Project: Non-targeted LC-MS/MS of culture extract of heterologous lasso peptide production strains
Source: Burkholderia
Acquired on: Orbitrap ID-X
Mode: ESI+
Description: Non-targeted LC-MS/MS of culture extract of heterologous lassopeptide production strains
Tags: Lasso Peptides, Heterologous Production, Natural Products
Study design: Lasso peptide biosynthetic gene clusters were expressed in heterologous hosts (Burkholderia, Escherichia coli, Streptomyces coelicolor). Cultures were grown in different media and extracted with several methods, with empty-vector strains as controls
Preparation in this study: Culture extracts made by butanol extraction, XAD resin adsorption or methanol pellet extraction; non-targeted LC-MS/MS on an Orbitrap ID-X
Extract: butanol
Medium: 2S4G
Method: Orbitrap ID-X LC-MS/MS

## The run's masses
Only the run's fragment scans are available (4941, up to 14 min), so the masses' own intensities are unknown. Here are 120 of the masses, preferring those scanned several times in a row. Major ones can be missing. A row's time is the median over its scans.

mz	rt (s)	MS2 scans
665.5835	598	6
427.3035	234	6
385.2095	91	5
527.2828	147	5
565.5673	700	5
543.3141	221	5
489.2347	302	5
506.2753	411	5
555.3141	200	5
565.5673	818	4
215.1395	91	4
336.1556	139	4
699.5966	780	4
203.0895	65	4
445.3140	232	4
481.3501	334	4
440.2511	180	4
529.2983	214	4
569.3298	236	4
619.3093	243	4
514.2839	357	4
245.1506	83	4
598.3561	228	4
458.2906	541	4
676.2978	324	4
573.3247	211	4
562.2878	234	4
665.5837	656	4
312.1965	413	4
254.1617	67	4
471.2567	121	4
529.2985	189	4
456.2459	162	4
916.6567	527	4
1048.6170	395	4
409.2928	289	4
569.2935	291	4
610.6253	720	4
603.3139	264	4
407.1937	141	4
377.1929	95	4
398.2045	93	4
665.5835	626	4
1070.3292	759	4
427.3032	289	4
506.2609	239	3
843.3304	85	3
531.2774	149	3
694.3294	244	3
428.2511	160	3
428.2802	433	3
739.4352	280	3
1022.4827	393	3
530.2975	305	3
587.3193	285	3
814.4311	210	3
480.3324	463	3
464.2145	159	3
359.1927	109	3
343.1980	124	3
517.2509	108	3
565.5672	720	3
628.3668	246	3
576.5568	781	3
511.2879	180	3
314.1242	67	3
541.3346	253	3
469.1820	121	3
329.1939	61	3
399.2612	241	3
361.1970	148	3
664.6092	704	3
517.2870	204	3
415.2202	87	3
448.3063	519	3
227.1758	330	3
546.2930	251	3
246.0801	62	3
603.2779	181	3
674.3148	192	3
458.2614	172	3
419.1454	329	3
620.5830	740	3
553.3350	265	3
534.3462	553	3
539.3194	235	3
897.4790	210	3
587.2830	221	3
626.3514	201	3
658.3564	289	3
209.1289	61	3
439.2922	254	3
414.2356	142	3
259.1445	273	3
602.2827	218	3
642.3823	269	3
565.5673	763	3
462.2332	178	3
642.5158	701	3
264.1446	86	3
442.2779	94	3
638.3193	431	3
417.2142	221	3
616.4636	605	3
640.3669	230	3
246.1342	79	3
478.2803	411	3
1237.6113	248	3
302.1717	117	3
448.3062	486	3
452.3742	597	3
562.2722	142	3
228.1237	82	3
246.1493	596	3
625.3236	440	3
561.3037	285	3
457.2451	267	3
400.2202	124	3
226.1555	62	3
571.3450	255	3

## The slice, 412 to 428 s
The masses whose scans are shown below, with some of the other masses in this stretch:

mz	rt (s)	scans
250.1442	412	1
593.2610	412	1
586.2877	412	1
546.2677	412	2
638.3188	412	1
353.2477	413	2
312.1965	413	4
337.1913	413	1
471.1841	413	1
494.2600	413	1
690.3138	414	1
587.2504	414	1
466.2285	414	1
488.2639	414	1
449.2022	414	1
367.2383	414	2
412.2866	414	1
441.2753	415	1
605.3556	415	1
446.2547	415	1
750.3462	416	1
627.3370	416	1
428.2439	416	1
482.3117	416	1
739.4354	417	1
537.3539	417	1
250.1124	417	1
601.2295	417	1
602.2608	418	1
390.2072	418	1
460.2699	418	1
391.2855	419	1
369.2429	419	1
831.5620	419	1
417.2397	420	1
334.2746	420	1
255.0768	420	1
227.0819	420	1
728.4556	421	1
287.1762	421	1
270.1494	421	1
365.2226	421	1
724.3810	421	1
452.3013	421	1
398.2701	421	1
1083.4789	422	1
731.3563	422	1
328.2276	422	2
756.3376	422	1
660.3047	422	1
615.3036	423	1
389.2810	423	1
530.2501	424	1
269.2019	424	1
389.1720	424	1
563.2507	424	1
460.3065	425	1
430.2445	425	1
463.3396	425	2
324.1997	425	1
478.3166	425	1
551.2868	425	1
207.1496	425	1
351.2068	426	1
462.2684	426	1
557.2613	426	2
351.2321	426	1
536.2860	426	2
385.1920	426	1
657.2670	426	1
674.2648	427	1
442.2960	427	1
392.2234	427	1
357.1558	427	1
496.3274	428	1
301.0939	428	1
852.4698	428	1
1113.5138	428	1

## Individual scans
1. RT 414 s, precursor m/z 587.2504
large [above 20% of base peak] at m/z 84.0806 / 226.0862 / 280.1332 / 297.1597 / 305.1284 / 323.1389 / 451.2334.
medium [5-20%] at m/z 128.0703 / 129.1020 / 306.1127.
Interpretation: Ranked ion formulas (unconfirmed): C32H35N4O7+ 0.37. Low-mass fragments fit 129.1020 C6H13N2O+, 128.0703 C6H10NO2+, 84.0806 C5H10N+. Possible markers: 84.0806 (lysine or pipecolate immonium).

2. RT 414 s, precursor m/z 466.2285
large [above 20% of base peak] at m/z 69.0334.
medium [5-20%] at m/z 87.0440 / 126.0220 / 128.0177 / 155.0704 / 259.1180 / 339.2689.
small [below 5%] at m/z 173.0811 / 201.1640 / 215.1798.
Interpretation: [M+NH4]+ of C20H32O11; best candidate, uncertain: CC(O)CC(=O)OC(C)CC(=O)OC(C)CC(=O)OC(C)CC(=O)OC(C)CC(=O)O.
Structure candidates for C20H32O11 [M+NH4]+, most likely first: CC(O)CC(=O)OC(C)CC(=O)OC(C)CC(=O)OC(C)CC(=O)OC(C)CC(=O)O (0.63); none of these (0.37)
Annotated peaks: 69.0334 C4H5O+; 87.0440 C4H7O2+; 155.0704 C8H11O3+; 173.0811 C8H13O4+; 201.1640 C15H21+; 215.1798 C16H23+; 259.1180 C12H19O6+

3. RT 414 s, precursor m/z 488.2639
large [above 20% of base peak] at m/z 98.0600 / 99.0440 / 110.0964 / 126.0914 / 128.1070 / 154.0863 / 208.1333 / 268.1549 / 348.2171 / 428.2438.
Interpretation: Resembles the [M+H-2H2O]+ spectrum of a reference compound (CC(=O)OC(C)C=CC(=O)NC1CC(C)C(CC=C(C)C=CC2OC(C)(O)CC3(CO3)C2O)OC1C, m/z 472.2694); the precursor differs by +O. 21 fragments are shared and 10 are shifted. Ion formula C27H38NO7+. Reads as an extra oxygen (hydroxylated or oxidized form). The formula is firmer than the structure.
Annotated peaks: 98.0600 C5H8NO+; 99.0440 C5H7O2+; 110.0964 C7H12N+; 126.0914 C7H12NO+; 128.1070 C7H14NO+; 154.0863 C8H12NO2+; 208.1333 C12H18NO2+; 268.1549 C14H22NO4+; 348.2171 C20H30NO4+; 428.2438 C25H34NO5+ (C2H4O2 lost)

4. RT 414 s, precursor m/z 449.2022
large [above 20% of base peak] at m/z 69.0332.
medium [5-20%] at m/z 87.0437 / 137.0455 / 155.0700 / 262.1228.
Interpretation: Appears at about the same time as scan 2, and the two masses fit one molecule, C20H32O11, as [M+NH4]+ there and [M+H]+ here. [M+H]+ of C20H32O11, probably CC(O)CC(=O)OC(C)CC(=O)OC(C)CC(=O)OC(C)CC(=O)OC(C)CC(=O)O.
Structure candidates for C20H32O11 [M+H]+, most likely first: CC(O)CC(=O)OC(C)CC(=O)OC(C)CC(=O)OC(C)CC(=O)OC(C)CC(=O)O (0.75); none of these (0.25)
Annotated peaks: 69.0332 C4H5O+; 87.0437 C4H7O2+; 137.0455 C4H9O5+; 155.0700 C8H11O3+

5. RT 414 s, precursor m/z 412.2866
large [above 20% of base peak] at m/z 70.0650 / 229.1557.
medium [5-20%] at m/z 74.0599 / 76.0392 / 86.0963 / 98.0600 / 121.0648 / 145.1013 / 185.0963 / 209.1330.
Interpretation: Ranked ion formulas (unconfirmed): C26H38NO3+ 0.42. Low-mass fragments fit 145.1013 C11H13+, 121.0648 C8H9O+, 98.0600 C5H8NO+, 86.0963 C5H12N+, 76.0392 C2H6NO2+, 74.0599 C3H8NO+, 70.0650 C4H8N+. Possible markers: 70.0650 (proline immonium).

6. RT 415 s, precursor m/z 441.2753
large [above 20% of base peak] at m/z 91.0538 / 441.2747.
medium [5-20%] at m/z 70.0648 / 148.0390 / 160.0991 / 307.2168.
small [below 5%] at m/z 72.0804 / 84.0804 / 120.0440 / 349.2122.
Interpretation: Ranked ion formulas (unconfirmed): C26H37N2O4+ 0.69. Top candidate: [M+H]+ of C26H36N2O4. If C26H37N2O4+: peaks explained: 349.2122 C19H29N2O4+, 307.2168 C21H27N2+, 148.0390 C8H6NO2+, 120.0440 C7H6NO+, 91.0538 C7H7+, 84.0804 C5H10N+, 72.0804 C4H10N+, 70.0648 C4H8N+.

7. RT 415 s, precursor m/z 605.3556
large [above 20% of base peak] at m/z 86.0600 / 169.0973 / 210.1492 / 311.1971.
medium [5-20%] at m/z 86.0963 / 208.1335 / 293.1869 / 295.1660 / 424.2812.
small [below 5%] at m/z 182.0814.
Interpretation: Tentative composition C31H49N4O8+.
Annotated peaks: 86.0600 C4H8NO+; 86.0963 C5H12N+; 169.0973 C8H13N2O2+; 182.0814 C9H12NO3+; 208.1335 C12H18NO2+; 210.1492 C12H20NO2+; 293.1869 C16H25N2O3+; 295.1660 C15H23N2O4+; 311.1971 C16H27N2O4+; 424.2812 C22H38N3O5+

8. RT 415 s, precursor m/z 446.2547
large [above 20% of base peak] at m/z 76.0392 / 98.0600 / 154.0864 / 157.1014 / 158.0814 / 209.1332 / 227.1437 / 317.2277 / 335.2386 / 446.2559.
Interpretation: Composition C25H36NO6+; not identified further. A better scan would help confirm this.
Annotated peaks: 76.0392 C2H6NO2+; 98.0600 C5H8NO+; 154.0864 C8H12NO2+; 157.1014 C12H13+; 158.0814 C7H12NO3+; 209.1332 C16H17+; 227.1437 C16H19O+; 317.2277 C24H29+; 446.2559 precursor

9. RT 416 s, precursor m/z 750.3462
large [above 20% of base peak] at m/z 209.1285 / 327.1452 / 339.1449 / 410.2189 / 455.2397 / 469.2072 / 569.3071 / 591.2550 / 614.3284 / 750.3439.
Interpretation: Ranked ion formulas (unconfirmed): C36H52N3O14+ 0.17.

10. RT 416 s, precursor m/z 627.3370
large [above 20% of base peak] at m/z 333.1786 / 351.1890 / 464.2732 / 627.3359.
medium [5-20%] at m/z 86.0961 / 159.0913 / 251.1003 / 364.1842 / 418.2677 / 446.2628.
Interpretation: Low-mass fragments fit 159.0913 C10H11N2+, 86.0961 C5H12N+.

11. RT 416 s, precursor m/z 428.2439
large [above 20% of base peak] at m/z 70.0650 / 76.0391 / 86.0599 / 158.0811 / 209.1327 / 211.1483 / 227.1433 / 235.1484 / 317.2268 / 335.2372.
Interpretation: Tentative composition C25H34NO5+. A better scan would help confirm this.
Annotated peaks: 70.0650 C4H8N+; 76.0391 C2H6NO2+; 86.0599 C4H8NO+; 158.0811 C7H12NO3+; 209.1327 C16H17+; 211.1483 C16H19+; 227.1433 C16H19O+; 235.1484 C18H19+; 317.2268 C24H29+; 335.2372 C24H31O+ (CH3NO4 lost)

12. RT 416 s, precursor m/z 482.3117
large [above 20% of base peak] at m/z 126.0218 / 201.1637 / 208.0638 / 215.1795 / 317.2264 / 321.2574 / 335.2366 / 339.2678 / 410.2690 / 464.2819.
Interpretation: Unknown.

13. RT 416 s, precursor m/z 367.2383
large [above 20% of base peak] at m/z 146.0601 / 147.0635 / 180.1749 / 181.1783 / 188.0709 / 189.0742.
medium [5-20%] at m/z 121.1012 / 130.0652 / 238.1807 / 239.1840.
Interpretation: Likely formula C23H30N2O2 ([M+H]+, ion C23H31N2O2+). A better scan would help confirm this.
Annotated peaks: 121.1012 C9H13+; 130.0652 C9H8N+; 146.0601 C9H8NO+; 180.1749 C12H22N+; 188.0709 C11H10NO2+; 238.1807 C14H24NO2+

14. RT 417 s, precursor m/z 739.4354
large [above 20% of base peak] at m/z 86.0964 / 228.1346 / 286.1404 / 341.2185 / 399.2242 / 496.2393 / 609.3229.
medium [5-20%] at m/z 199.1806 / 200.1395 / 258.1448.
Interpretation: Tentative composition C34H59N8O10+.
Structure candidates for C34H58N8O10 [M+H]+, most likely first: CCC(C)C1NC(=O)CNC(=O)C(CC(=O)O)NC(=O)C(CC(C)C)NC(=O)C(C(C)CC)NC(=O)C(CC(N)=O)NC(=O)C(CC(C)C)NC1=O (in silico) (0.10); none of these (0.90)
Annotated peaks: 86.0964 C5H12N+; 199.1806 C11H23N2O+; 200.1395 C9H18N3O2+; 228.1346 C10H18N3O3+; 258.1448 C11H20N3O4+; 609.3229 C28H45N6O9+

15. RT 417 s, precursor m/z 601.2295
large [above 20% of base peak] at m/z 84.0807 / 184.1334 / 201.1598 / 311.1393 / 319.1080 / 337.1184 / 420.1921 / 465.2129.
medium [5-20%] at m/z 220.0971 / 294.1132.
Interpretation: Ranked ion formulas (unconfirmed): C32H33N4O8+ 0.12. Low-mass fragments fit 84.0807 C5H10N+. Possible markers: 84.0807 (lysine or pipecolate immonium).

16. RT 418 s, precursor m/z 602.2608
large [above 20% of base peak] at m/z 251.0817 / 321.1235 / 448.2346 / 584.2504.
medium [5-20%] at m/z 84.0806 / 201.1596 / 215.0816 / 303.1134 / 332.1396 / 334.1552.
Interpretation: Likely formula C32H35N5O7 ([M+H]+, ion C32H36N5O7+).
Annotated peaks: 84.0806 C5H10N+; 201.1596 C10H21N2O2+; 215.0816 C12H11N2O2+; 251.0817 C15H11N2O2+; 303.1134 C19H15N2O2+; 321.1235 C19H17N2O3+; 332.1396 C20H18N3O2+; 334.1552 C20H20N3O2+; 584.2504 C32H34N5O6+ (H2O lost)

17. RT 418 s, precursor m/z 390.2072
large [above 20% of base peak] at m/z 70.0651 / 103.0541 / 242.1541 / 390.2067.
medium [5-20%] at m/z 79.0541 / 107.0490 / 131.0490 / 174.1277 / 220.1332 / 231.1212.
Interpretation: Tentative composition C25H28NO3+.
Annotated peaks: 70.0651 C4H8N+; 79.0541 C6H7+; 103.0541 C8H7+; 107.0490 C7H7O+; 131.0490 C9H7O+; 174.1277 C12H16N+; 220.1332 C13H18NO2+; 242.1541 C16H20NO+; 390.2067 precursor

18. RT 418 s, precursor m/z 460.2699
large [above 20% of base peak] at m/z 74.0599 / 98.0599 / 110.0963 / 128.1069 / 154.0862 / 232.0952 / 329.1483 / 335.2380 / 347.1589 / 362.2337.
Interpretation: Low-mass fragments fit 154.0862 C8H12NO2+, 128.1069 C7H14NO+, 110.0963 C7H12N+, 98.0599 C5H8NO+, 74.0599 C3H8NO+.

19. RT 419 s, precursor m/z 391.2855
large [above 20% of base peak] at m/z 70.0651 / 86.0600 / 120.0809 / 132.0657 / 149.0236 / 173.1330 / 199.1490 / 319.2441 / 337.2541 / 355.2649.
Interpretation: Precursor loses 2 H2O to 355.2649, 3 H2O to 337.2541. Low-mass fragments fit 173.1330 C13H17+, 132.0657 C5H10NO3+, 120.0809 C8H10N+, 86.0600 C4H8NO+, 70.0651 C4H8N+. Possible markers: 120.0809 (phenylalanine immonium), 70.0651 (proline immonium).

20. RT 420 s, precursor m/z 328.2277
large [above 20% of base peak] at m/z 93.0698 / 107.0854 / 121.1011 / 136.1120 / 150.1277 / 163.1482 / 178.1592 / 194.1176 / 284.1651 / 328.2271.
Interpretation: Likely formula C21H29NO2 ([M+H]+, ion C21H30NO2+).
Annotated peaks: 93.0698 C7H9+; 107.0854 C8H11+; 121.1011 C9H13+; 136.1120 C9H14N+; 150.1277 C10H16N+; 163.1482 C12H19+; 178.1592 C12H20N+; 194.1176 C11H16NO2+; 284.1651 C18H22NO2+ (C3H8 lost); 328.2271 precursor

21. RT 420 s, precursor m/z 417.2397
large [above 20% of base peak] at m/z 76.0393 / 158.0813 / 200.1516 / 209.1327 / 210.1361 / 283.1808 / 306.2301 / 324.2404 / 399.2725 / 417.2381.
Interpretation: Ranked ion formulas (unconfirmed): C23H33N2O5+ 0.18. Low-mass fragments fit 158.0813 C7H12NO3+, 76.0393 C2H6NO2+.

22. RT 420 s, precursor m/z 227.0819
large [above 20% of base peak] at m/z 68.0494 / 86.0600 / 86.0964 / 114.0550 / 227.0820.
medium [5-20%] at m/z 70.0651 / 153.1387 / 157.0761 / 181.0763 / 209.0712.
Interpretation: Composition C13H11N2O2+; not identified further. A better scan would help confirm this.

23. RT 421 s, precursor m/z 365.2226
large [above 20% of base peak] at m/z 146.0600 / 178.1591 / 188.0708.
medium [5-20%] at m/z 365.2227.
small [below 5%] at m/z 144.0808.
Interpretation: Composition C23H29N2O2+; not identified further.
Annotated peaks: 144.0808 C10H10N+; 146.0600 C9H8NO+; 178.1591 C12H20N+; 188.0708 C11H10NO2+; 365.2227 precursor

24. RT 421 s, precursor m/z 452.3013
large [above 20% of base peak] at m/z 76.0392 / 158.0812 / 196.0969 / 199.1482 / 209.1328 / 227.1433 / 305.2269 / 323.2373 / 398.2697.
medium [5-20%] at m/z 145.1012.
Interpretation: Tentatively CC(CC(=O)NCC(=O)O)C1CCC2C3C(O)CC4CC(O)CCC4(C)C3CC(O)C12C or a related isomer (C25H41NO6, [M+H]+). Class: Steroids and steroid derivatives.
Structure candidates for C25H41NO6 [M+H]+, most likely first: CC(CC(=O)NCC(=O)O)C1CCC2C3C(O)CC4CC(O)CCC4(C)C3CC(O)C12C (0.10); none of these (0.90)
Annotated peaks: 76.0392 C2H6NO2+; 145.1012 C11H13+; 158.0812 C7H12NO3+; 196.0969 C10H14NO3+; 199.1482 C15H19+; 209.1328 C16H17+; 227.1433 C16H19O+; 305.2269 C23H29+; 323.2373 C23H31O+; 398.2697 C25H36NO3+ (3 H2O lost)

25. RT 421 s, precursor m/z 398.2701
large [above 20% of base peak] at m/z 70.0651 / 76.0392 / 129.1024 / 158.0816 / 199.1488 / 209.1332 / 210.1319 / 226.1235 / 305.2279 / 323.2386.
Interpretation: Precursor loses C2H5NO2 to 323.2386. Low-mass fragments fit 158.0816 C7H12NO3+, 129.1024 C6H13N2O+, 76.0392 C2H6NO2+, 70.0651 C4H8N+. Possible markers: 70.0651 (proline immonium).

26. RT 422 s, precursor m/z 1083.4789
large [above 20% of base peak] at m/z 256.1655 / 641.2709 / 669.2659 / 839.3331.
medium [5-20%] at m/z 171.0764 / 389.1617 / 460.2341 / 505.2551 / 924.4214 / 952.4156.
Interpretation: Low-mass fragments fit 171.0764 C7H11N2O3+.

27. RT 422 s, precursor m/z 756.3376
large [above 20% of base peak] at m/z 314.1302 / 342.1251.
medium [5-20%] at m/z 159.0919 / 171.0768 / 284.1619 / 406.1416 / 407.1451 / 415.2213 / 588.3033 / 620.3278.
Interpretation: Low-mass fragments fit 171.0768 C7H11N2O3+, 159.0919 C10H11N2+.

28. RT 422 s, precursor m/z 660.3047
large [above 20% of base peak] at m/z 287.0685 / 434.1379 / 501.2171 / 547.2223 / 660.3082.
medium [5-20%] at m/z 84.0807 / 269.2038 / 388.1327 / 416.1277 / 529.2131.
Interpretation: Low-mass fragments fit 84.0807 C5H10N+. Possible markers: 84.0807 (lysine or pipecolate immonium).

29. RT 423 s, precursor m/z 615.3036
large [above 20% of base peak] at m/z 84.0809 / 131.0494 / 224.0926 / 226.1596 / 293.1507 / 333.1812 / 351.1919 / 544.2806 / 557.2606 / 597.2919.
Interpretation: Ranked ion formulas (unconfirmed): C37H41F2N2O4+ 0.48; C34H42F3N2O5+ 0.48. Precursor loses H2O to 597.2919. Low-mass fragments fit 84.0809 C5H10N+. Possible markers: 84.0809 (lysine or pipecolate immonium).

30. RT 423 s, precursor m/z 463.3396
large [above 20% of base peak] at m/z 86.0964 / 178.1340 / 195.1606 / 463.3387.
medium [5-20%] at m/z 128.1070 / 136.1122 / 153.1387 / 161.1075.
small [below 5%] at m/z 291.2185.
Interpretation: Ranked ion formulas (unconfirmed): C24H43N6O3+ 0.45. Low-mass fragments fit 161.1075 C10H13N2+, 153.1387 C9H17N2+, 136.1122 C9H14N+, 128.1070 C7H14NO+, 86.0964 C5H12N+. Possible markers: 86.0964 (leucine or isoleucine immonium).

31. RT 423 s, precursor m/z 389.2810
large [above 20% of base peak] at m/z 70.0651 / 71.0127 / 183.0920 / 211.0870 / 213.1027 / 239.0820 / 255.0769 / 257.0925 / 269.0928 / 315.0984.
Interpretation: Low-mass fragments fit 71.0127 C3H3O2+, 70.0651 C4H8N+. Possible markers: 70.0651 (proline immonium).

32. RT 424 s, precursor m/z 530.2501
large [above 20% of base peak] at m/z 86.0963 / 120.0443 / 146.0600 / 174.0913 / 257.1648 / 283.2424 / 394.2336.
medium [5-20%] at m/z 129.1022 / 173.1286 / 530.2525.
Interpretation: Ranked ion formulas (unconfirmed): C27H36N3O8+ 0.70. Top candidate: [M+H]+ of C27H35N3O8. If C27H36N3O8+: assigned product ions: 394.2336 C20H32N3O5+, 283.2424 C21H31+, 257.1648 C16H21N2O+, 174.0913 C11H12NO+, 173.1286 C8H17N2O2+, 146.0600 C9H8NO+, 129.1022 C6H13N2O+, 120.0443 C7H6NO+, 86.0963 C5H12N+.

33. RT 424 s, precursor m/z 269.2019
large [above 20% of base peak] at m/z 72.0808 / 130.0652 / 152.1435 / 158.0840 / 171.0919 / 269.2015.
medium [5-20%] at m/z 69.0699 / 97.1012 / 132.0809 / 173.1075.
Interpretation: Ranked ion formulas (unconfirmed): C18H25N2+ 0.57. Top candidate: [M+H]+ of C18H24N2. If C18H25N2+: peaks explained: 173.1075 C11H13N2+, 171.0919 C11H11N2+, 152.1435 C10H18N+, 132.0809 C9H10N+, 130.0652 C9H8N+, 97.1012 C7H13+, 72.0808 C4H10N+, 69.0699 C5H9+.

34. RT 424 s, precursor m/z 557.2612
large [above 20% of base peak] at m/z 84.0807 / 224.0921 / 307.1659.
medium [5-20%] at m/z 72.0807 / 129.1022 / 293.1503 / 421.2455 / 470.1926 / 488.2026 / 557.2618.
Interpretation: Likely formula C28H36N4O8 ([M+H]+, ion C28H37N4O8+).
Annotated peaks: 72.0807 C4H10N+; 84.0807 C5H10N+; 129.1022 C6H13N2O+; 224.0921 C11H14NO4+; 293.1503 C15H21N2O4+; 307.1659 C16H23N2O4+; 421.2455 C21H33N4O5+; 470.1926 C24H28N3O7+ (C4H9NO lost); 488.2026 C24H30N3O8+ (C4H7N lost); 557.2618 precursor

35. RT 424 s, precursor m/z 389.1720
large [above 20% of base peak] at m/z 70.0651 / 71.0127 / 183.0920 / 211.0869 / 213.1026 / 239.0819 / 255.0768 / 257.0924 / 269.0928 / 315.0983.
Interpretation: Likely metal adduct ion.

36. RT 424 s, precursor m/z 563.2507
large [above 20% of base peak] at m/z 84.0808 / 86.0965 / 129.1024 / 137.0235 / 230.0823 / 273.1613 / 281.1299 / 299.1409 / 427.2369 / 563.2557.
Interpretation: Low-mass fragments fit 129.1024 C6H13N2O+, 86.0965 C5H12N+, 84.0808 C5H10N+. Possible markers: 86.0965 (leucine or isoleucine immonium), 84.0808 (lysine or pipecolate immonium).

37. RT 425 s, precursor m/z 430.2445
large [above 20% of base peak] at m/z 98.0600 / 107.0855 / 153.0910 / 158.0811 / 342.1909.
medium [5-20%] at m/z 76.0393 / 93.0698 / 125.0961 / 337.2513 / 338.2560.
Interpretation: Tentative composition C21H36NO8+. The call may need more than this one scan.
Annotated peaks: 93.0698 C7H9+; 107.0855 C8H11+; 125.0961 C8H13O+; 153.0910 C9H13O2+; 158.0811 C7H12NO3+; 342.1909 C17H28NO6+ (C4H8O2 lost)

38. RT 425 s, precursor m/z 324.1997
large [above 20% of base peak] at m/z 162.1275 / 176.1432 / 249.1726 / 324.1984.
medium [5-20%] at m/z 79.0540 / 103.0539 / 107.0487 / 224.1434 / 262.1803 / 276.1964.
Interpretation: Ranked ion formulas (unconfirmed): C18H30NO2S+ 0.85. Top candidate: [M+H]+ of C18H29NO2S. If C18H30NO2S+: assigned product ions: 276.1964 C17H26NO2+, 262.1803 C16H24NO2+, 224.1434 C16H18N+, 176.1432 C12H18N+, 162.1275 C11H16N+, 107.0487 C7H7O+, 103.0539 C8H7+, 79.0540 C6H7+. Precursor loses CH4S to 276.1964.

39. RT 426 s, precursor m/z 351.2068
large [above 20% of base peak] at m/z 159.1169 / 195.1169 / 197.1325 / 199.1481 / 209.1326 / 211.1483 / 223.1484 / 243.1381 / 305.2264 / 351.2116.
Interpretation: Low-mass fragments fit 159.1169 C12H15+.

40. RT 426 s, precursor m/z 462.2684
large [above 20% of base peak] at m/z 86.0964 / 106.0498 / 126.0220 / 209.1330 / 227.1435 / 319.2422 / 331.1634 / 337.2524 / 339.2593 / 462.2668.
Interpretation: Composition C26H40NO4S+; not identified further.
Annotated peaks: 86.0964 C5H12N+; 106.0498 C3H8NO3+; 126.0220 C2H8NO3S+; 209.1330 C16H17+; 227.1435 C16H19O+; 319.2422 C24H31+; 337.2524 C24H33O+; 462.2668 precursor

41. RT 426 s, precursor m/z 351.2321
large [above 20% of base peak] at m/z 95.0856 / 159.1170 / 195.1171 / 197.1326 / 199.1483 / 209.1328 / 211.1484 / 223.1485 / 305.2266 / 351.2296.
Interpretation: Precursor loses CH2O2 to 305.2266. Low-mass fragments fit 159.1170 C12H15+, 95.0856 C7H11+.

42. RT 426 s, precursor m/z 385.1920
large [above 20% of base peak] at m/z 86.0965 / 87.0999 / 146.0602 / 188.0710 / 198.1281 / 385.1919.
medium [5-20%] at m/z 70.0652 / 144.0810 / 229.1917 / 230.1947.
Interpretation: Likely formula C25H24N2O2 ([M+H]+, ion C25H25N2O2+). Class: Indoles and derivatives.
Structure candidates for C25H24N2O2 [M+H]+, most likely first: 2-(dibenzylamino)-3-(1H-indol-3-yl)propanoic acid, O=C(O)C(Cc1c[nH]c2ccccc12)N(Cc1ccccc1)Cc1ccccc1 (0.38); none of these (0.62)
Annotated peaks: 70.0652 C4H8N+; 86.0965 C5H12N+; 144.0810 C10H10N+; 146.0602 C9H8NO+; 188.0710 C11H10NO2+; 198.1281 C14H16N+; 385.1919 precursor

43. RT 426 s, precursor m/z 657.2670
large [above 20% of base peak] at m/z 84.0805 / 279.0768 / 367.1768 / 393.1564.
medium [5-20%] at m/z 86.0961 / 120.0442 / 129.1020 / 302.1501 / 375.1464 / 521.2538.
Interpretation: Low-mass fragments fit 129.1020 C6H13N2O+, 86.0961 C5H12N+, 84.0805 C5H10N+. Possible markers: 84.0805 (lysine or pipecolate immonium).

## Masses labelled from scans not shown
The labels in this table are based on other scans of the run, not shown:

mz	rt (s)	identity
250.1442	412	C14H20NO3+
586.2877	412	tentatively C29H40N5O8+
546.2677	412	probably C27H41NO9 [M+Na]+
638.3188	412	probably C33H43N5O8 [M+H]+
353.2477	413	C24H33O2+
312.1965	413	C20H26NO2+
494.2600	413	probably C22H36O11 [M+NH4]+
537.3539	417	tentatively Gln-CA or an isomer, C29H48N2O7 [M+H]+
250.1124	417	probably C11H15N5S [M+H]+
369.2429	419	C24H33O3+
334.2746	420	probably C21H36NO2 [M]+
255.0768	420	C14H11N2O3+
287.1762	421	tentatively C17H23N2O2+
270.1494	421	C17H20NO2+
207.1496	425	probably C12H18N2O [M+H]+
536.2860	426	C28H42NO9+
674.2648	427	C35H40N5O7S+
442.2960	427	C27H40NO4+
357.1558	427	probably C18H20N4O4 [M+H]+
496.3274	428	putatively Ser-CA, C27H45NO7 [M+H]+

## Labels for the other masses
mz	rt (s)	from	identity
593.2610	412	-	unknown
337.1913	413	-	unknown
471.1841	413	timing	probably [M+Na]+ of the molecule that gives 449.2022 (C20H32O11)
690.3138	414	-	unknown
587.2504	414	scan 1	unknown
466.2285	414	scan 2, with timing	probably [M+NH4]+ of the molecule that gives 449.2022 (C20H32O11)
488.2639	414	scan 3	C27H38NO7+
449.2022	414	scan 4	likely CC(O)CC(=O)OC(C)CC(=O)OC(C)CC(=O)OC(C)CC(=O)OC(C)CC(=O)O, C20H32O11 [M+H]+
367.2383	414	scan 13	probably C23H30N2O2 [M+H]+
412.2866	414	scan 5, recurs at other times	unknown (perhaps background, or a peak's tail)
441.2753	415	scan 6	unknown
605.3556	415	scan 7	tentatively C31H49N4O8+
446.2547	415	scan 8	probably C25H36NO6+
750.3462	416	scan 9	unknown
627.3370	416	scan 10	unknown
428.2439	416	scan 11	tentatively C25H34NO5+
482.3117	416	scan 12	unknown
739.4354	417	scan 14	tentatively C34H59N8O10+
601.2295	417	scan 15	unknown
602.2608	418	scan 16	probably C32H35N5O7 [M+H]+
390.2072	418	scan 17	tentatively C25H28NO3+
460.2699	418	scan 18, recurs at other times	unknown (perhaps background, or a peak's tail)
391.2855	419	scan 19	unknown
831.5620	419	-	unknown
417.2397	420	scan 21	unknown
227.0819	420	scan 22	probably C13H11N2O2+
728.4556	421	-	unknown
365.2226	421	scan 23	C23H29N2O2+
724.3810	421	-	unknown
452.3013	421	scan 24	tentatively CC(CC(=O)NCC(=O)O)C1CCC2C3C(O)CC4CC(O)CCC4(C)C3CC(O)C12C or an isomer, C25H41NO6 [M+H]+
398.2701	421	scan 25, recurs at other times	unknown (perhaps background, or a peak's tail)
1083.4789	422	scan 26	unknown
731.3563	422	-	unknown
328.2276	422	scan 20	probably C21H29NO2 [M+H]+
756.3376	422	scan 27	unknown
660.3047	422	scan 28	unknown
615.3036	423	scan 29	unknown
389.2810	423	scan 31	unknown
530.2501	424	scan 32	unknown
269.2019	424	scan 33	unknown
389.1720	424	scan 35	probably a metal adduct ion
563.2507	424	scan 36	unknown
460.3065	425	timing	probably [M+H-2H2O]+ of the molecule that gives 496.3274 (putatively Ser-CA)
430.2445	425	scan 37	tentatively C21H36NO8+
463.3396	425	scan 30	unknown
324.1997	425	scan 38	unknown
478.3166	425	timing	probably [M+H-H2O]+ of the molecule that gives 496.3274 (putatively Ser-CA)
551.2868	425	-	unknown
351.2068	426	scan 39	unknown
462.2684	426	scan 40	C26H40NO4S+
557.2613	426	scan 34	probably C28H36N4O8 [M+H]+
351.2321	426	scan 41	unknown
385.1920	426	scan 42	probably C25H24N2O2 [M+H]+
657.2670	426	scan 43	unknown
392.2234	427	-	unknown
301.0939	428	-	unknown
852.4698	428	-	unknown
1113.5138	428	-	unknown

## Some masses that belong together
- At 414 s, 3 masses probably come from one molecule, likely CC(O)CC(=O)OC(C)CC(=O)OC(C)CC(=O)OC(C)CC(=O)OC(C)CC(=O)O (C20H32O11): 449.2022 [M+H]+, 471.1841 [M+Na]+ and 466.2285 [M+NH4]+.
- At 428 s, 3 masses probably come from one molecule, putatively Ser-CA (C27H45NO7): 496.3274 [M+H]+, 478.3166 [M+H-H2O]+ and 460.3065 [M+H-2H2O]+.